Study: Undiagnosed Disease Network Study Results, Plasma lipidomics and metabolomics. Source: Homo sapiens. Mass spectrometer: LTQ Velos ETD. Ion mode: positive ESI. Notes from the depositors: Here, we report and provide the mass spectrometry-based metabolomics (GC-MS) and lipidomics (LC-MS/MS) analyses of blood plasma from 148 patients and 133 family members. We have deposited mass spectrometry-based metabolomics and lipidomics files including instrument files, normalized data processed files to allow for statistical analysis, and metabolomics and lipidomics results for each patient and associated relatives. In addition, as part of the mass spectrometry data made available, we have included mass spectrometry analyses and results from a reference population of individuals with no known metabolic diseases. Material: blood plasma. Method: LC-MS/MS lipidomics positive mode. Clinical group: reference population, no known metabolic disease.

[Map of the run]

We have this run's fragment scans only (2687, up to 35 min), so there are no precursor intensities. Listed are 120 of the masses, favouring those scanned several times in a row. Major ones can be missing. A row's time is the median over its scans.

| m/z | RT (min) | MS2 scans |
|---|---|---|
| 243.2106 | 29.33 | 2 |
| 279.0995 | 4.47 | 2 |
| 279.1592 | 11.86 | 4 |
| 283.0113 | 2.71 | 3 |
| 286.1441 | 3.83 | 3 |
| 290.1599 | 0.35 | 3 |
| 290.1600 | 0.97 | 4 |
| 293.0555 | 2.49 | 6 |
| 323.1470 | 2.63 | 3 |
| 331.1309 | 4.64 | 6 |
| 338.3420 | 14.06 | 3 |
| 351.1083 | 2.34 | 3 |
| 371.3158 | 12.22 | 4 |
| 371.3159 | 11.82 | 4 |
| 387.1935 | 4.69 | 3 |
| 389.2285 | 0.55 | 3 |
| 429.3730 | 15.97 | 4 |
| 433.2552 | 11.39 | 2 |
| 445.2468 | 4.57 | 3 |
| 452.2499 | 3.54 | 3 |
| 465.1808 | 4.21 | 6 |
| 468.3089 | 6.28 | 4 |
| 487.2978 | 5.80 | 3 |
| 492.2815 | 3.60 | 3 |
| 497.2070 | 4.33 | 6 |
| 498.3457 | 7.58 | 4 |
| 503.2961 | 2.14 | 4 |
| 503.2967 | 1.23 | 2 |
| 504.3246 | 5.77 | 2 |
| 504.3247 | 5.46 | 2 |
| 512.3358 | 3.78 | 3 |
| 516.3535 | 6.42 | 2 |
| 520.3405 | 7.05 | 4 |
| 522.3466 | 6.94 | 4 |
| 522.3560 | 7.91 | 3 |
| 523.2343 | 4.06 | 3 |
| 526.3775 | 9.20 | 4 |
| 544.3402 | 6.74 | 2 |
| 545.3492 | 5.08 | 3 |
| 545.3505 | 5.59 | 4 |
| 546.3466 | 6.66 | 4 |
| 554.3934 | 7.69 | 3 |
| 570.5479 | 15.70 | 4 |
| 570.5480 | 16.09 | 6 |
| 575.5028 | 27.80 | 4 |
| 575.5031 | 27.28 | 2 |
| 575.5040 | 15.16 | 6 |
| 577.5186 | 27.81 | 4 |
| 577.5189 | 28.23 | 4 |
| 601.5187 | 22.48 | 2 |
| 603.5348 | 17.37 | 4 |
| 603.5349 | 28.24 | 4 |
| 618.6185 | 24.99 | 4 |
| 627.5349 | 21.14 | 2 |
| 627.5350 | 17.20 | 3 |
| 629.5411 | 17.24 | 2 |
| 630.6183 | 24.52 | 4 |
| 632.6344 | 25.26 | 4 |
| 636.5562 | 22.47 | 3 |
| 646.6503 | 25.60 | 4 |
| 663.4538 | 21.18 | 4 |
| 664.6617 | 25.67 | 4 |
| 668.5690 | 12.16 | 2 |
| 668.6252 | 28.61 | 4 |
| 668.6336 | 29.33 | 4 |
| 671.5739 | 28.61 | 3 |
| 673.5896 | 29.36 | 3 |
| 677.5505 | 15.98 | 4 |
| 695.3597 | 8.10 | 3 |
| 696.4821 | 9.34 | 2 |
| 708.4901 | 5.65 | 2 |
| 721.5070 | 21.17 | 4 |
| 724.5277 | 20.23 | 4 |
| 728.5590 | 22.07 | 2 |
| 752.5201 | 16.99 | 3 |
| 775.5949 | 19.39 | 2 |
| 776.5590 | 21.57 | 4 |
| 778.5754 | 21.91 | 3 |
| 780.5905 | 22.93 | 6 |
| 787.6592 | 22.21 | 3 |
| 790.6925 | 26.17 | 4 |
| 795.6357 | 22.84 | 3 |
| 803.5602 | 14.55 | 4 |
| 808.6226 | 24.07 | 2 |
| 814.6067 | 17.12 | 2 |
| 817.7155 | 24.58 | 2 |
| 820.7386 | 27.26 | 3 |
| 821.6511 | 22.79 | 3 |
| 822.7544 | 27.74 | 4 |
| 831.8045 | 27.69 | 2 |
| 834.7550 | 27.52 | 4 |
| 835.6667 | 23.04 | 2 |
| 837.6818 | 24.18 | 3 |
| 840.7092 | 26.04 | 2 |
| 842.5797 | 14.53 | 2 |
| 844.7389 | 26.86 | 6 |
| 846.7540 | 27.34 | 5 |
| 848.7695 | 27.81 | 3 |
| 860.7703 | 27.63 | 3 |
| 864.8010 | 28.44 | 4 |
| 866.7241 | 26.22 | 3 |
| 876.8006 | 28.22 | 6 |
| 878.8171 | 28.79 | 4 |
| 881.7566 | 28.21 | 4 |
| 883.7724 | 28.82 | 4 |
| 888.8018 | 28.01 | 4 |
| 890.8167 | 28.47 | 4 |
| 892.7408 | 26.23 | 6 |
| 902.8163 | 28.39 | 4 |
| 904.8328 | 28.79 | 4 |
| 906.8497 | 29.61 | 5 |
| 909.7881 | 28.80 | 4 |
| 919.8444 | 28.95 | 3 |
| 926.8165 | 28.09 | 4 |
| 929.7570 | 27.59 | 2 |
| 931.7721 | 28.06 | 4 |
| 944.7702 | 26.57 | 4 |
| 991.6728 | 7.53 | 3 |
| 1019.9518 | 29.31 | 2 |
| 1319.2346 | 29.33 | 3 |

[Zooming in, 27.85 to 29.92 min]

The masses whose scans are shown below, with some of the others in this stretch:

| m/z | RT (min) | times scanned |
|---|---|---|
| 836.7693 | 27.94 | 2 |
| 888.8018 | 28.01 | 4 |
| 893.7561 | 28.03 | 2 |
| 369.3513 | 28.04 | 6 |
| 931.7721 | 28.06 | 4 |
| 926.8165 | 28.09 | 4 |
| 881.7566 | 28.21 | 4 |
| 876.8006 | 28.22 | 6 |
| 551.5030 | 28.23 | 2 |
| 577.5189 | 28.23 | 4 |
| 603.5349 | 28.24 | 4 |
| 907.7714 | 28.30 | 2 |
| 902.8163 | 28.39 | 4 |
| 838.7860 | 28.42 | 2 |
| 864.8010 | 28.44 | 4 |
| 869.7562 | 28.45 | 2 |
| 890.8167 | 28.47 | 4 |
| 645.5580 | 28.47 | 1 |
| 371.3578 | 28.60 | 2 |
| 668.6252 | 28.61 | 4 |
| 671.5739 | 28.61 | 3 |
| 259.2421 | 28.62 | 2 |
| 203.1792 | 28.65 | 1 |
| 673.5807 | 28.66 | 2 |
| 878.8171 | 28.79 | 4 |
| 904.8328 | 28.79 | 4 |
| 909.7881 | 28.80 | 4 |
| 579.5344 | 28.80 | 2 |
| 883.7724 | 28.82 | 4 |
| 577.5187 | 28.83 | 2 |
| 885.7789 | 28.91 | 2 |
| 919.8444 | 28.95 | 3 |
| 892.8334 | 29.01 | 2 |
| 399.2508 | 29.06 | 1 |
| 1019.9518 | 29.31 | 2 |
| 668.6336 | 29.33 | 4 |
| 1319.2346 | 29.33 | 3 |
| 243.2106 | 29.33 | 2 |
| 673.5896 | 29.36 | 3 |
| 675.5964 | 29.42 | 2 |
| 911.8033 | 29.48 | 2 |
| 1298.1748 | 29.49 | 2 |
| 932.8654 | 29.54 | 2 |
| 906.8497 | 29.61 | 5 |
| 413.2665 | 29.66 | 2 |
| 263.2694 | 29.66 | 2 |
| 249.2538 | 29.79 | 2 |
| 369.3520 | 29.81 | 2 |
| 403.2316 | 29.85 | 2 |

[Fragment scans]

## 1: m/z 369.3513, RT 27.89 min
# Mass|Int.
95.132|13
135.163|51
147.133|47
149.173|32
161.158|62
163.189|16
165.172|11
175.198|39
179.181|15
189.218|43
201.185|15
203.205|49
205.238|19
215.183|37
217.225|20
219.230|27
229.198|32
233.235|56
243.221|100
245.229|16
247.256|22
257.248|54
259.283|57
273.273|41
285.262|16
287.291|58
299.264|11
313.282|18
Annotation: Best ion formula, uncertain: C27H45+. A better scan would help confirm this. Much of the strong signal is not assigned to this ion.

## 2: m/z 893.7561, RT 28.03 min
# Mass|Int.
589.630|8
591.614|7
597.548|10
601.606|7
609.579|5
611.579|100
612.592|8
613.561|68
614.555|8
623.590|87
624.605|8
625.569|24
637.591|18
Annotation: The ion is C56H102NaO6+. A better scan would help confirm this.

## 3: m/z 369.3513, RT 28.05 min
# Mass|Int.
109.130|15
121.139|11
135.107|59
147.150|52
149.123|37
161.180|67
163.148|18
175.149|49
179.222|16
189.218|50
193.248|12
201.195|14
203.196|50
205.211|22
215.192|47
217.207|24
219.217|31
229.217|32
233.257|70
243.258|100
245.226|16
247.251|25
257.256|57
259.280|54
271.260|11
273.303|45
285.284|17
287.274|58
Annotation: Best ion formula, uncertain: C27H45+. A better scan would help confirm this. Much of the strong signal is not assigned to this ion.

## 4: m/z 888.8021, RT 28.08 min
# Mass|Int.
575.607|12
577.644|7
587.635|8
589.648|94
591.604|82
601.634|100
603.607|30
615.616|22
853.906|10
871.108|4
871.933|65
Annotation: Best ion formula, uncertain: C56H106NO6+.

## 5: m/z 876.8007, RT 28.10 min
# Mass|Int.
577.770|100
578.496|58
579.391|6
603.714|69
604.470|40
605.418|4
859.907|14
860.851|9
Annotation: Best ion formula, uncertain: C55H106NO6+. A better scan would help confirm this.

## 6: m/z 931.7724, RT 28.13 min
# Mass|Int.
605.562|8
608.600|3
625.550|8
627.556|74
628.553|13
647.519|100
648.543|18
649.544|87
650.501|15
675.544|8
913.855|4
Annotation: The ion is C59H104NaO6+. A better scan would help confirm this.
Annotated peaks: 605.562 C41H74NaO+ | 627.556 C38H75O6+ | 649.544 C40H73O6+

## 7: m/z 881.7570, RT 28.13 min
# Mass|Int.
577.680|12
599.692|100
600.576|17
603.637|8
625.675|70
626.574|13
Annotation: The ion is C55H102NaO6+. A better scan would help confirm this.

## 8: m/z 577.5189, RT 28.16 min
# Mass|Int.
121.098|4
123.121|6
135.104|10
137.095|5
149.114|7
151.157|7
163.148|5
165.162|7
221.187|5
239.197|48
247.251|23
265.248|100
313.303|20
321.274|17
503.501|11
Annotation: Best ion formula, uncertain: C37H69O4+. A better scan would help confirm this. Much of the strong signal is not assigned to this ion.

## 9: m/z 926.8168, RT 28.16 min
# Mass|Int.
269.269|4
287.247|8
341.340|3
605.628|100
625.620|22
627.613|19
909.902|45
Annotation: Best ion formula, uncertain: C59H108NO6+. A better scan would help confirm this.

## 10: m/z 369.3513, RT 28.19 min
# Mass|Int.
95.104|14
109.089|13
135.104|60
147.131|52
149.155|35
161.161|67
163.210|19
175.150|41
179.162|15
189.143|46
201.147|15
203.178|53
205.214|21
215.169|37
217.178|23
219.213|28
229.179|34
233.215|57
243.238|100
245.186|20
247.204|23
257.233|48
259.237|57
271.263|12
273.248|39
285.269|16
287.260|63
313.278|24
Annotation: Best ion formula, uncertain: C27H45+. A better scan would help confirm this. Much of the strong signal is not assigned to this ion.

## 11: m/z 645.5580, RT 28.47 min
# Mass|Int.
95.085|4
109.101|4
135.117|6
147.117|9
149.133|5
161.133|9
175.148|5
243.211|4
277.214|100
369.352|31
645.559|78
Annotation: Tentatively the lipid CE 16:1 (C43H74O2, [M+Na]+).
Annotated peaks: 95.085 C7H11+ | 109.101 C8H13+ | 135.117 C10H15+ | 147.117 C11H15+ | 149.133 C11H17+ | 161.133 C12H17+ | 175.148 C13H19+ | 277.214 C16H30NaO2+ | 369.352 C27H45+ | 645.559 C43H74NaO2+ precursor

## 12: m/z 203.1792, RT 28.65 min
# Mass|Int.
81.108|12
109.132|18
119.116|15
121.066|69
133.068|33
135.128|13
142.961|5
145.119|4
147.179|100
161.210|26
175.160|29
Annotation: Best ion formula, uncertain: C15H23+. A better scan would help confirm this. Much of the strong signal is not assigned to this ion.

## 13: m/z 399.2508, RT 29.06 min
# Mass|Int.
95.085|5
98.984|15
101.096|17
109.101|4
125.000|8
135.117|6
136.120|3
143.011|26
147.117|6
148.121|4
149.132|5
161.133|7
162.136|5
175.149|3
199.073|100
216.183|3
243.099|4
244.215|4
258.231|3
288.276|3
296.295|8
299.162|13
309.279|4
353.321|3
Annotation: Likely Tri(butoxyethyl)phosphate, CCCCOCCOP(=O)(OCCOCCCC)OCCOCCCC (C18H39O7P, [M+H]+). Class: Organic phosphoric acids and derivatives.
Chance of each structure for C18H39O7P [M+H]+: Tri(butoxyethyl)phosphate, CCCCOCCOP(=O)(OCCOCCCC)OCCOCCCC: 87% | none of these: 13%
Annotated peaks: 95.085 C7H11+ | 98.984 H4O4P+ | 101.096 C6H13O+ from *CCOCCCC | 109.101 C8H13+ | 125.000 C2H6O4P+ | 135.117 C10H15+ | 143.011 C2H8O5P+ | 147.117 C11H15+ | 149.132 C11H17+ | 161.133 C12H17+ | 199.073 C6H16O5P+ | 243.099 C8H20O6P+ | 299.162 C12H28O6P+ from *OP(=O)(OCCOCCCC)OCCOCCCC

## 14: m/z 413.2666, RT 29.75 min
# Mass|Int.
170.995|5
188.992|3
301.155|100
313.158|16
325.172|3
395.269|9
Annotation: Best ion formula, uncertain: C24H38NaO4+. This ion alone may not settle the call.

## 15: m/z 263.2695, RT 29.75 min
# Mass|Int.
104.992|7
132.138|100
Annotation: Best ion formula, uncertain: C14H35N2O2+.
Annotated peaks: 132.138 C7H18NO+

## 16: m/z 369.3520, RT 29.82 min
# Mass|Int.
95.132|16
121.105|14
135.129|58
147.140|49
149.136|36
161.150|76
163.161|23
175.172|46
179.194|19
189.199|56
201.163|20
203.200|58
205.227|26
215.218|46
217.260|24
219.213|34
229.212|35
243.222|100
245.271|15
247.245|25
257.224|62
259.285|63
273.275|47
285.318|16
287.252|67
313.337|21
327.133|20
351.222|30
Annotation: Best ion formula, uncertain: C27H45+. A better scan would help confirm this. Much of the strong signal is not assigned to this ion.

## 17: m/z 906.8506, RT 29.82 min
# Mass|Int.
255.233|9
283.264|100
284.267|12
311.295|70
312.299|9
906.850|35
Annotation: Best ion formula, uncertain: C57H112NO6+.
Annotated peaks: 255.233 C16H31O2+ | 283.264 C18H35O2+ | 311.295 C20H39O2+ | 906.850 C57H112NO6+ precursor

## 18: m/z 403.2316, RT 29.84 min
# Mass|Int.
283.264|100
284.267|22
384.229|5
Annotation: Best ion formula, uncertain: C20H35O8+. A better scan would help confirm this.

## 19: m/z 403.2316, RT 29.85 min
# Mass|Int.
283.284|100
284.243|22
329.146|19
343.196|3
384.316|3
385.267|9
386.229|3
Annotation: Best ion formula, uncertain: C20H35O8+. A better scan would help confirm this. Much of the strong signal is not assigned to this ion.

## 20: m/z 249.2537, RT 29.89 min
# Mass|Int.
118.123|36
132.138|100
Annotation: Fragments with one fitting formula: 132.138 C7H18NO+, 118.123 C6H16NO+. No formula scored well. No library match.

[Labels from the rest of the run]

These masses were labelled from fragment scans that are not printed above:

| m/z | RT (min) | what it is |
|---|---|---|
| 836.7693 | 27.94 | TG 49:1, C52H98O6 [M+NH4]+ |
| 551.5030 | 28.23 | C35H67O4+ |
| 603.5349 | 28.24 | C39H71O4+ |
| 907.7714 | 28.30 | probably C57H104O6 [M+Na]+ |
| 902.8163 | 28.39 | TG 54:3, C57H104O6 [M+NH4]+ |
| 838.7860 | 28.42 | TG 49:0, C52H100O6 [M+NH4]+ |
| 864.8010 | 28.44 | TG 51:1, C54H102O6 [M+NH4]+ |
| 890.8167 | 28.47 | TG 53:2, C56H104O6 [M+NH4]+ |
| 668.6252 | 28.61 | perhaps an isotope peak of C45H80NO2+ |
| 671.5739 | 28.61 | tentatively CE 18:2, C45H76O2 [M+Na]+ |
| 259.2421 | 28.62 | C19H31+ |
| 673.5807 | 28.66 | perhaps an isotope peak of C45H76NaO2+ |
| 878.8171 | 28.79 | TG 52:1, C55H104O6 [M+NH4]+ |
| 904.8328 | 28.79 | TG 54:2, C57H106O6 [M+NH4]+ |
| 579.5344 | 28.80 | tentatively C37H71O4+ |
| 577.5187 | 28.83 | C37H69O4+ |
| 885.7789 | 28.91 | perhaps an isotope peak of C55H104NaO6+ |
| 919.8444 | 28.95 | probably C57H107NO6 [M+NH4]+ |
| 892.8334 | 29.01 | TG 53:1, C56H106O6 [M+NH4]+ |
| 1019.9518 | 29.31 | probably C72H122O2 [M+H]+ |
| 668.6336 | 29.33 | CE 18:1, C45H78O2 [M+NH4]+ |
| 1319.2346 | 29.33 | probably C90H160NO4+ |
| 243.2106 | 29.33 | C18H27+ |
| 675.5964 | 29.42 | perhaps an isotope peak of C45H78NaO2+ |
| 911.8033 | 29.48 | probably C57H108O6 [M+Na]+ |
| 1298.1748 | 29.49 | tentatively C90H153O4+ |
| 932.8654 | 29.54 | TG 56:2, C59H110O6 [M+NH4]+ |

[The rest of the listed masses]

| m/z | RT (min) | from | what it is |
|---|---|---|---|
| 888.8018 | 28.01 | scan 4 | tentatively C56H106NO6+ |
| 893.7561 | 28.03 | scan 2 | probably C56H102NaO6+ |
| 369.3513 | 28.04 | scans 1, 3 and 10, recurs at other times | tentatively C27H45+ (the spectrum may be mixed) (perhaps background, or a peak's tail) |
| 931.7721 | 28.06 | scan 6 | probably C59H104NaO6+ |
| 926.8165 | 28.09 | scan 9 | tentatively C59H108NO6+ |
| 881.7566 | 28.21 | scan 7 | probably C55H102NaO6+ |
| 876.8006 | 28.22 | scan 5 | tentatively C55H106NO6+ |
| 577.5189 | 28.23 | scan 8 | tentatively C37H69O4+ (the spectrum may be mixed) |
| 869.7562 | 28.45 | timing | probably [M+Na]+ of the molecule that gives 864.8010 (TG 51:1) |
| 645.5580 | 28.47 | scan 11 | tentatively CE 16:1, C43H74O2 [M+Na]+ |
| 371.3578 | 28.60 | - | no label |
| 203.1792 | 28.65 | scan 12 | tentatively C15H23+ (the spectrum may be mixed) |
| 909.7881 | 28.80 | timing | probably [M+Na]+ of the molecule that gives 904.8328 (TG 54:2) |
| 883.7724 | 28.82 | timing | probably [M+Na]+ of the molecule that gives 878.8171 (TG 52:1) |
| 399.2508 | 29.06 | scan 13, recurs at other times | likely Tri(butoxyethyl)phosphate, C18H39O7P [M+H]+, usually a lab contaminant (perhaps background, or a peak's tail) |
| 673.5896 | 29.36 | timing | probably [M+Na]+ of the molecule that gives 668.6336 (CE 18:1) |
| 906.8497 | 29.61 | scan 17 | tentatively C57H112NO6+ |
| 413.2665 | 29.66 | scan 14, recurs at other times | tentatively C24H38NaO4+ (perhaps background, or a peak's tail) |
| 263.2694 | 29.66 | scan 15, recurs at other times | tentatively C14H35N2O2+ (perhaps background, or a peak's tail) |
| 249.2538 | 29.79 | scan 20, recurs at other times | no label (perhaps background, or a peak's tail) |
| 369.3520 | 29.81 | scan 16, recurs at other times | tentatively C27H45+ (the spectrum may be mixed) (perhaps background, or a peak's tail) |
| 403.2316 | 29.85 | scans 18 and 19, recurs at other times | tentatively C20H35O8+ (perhaps background, or a peak's tail) |

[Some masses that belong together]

- At 28.44 min, 2 masses probably come from one molecule, TG 51:1 (C54H102O6): 864.8010 [M+NH4]+ and 869.7562 [M+Na]+.
- At 28.79 min, 2 masses probably come from one molecule, TG 52:1 (C55H104O6): 878.8171 [M+NH4]+ and 883.7724 [M+Na]+.
- At 28.79 min, 2 masses probably come from one molecule, TG 54:2 (C57H106O6): 904.8328 [M+NH4]+ and 909.7881 [M+Na]+.
- At 29.33 min, 2 masses probably come from one molecule, CE 18:1 (C45H78O2): 668.6336 [M+NH4]+ and 673.5896 [M+Na]+.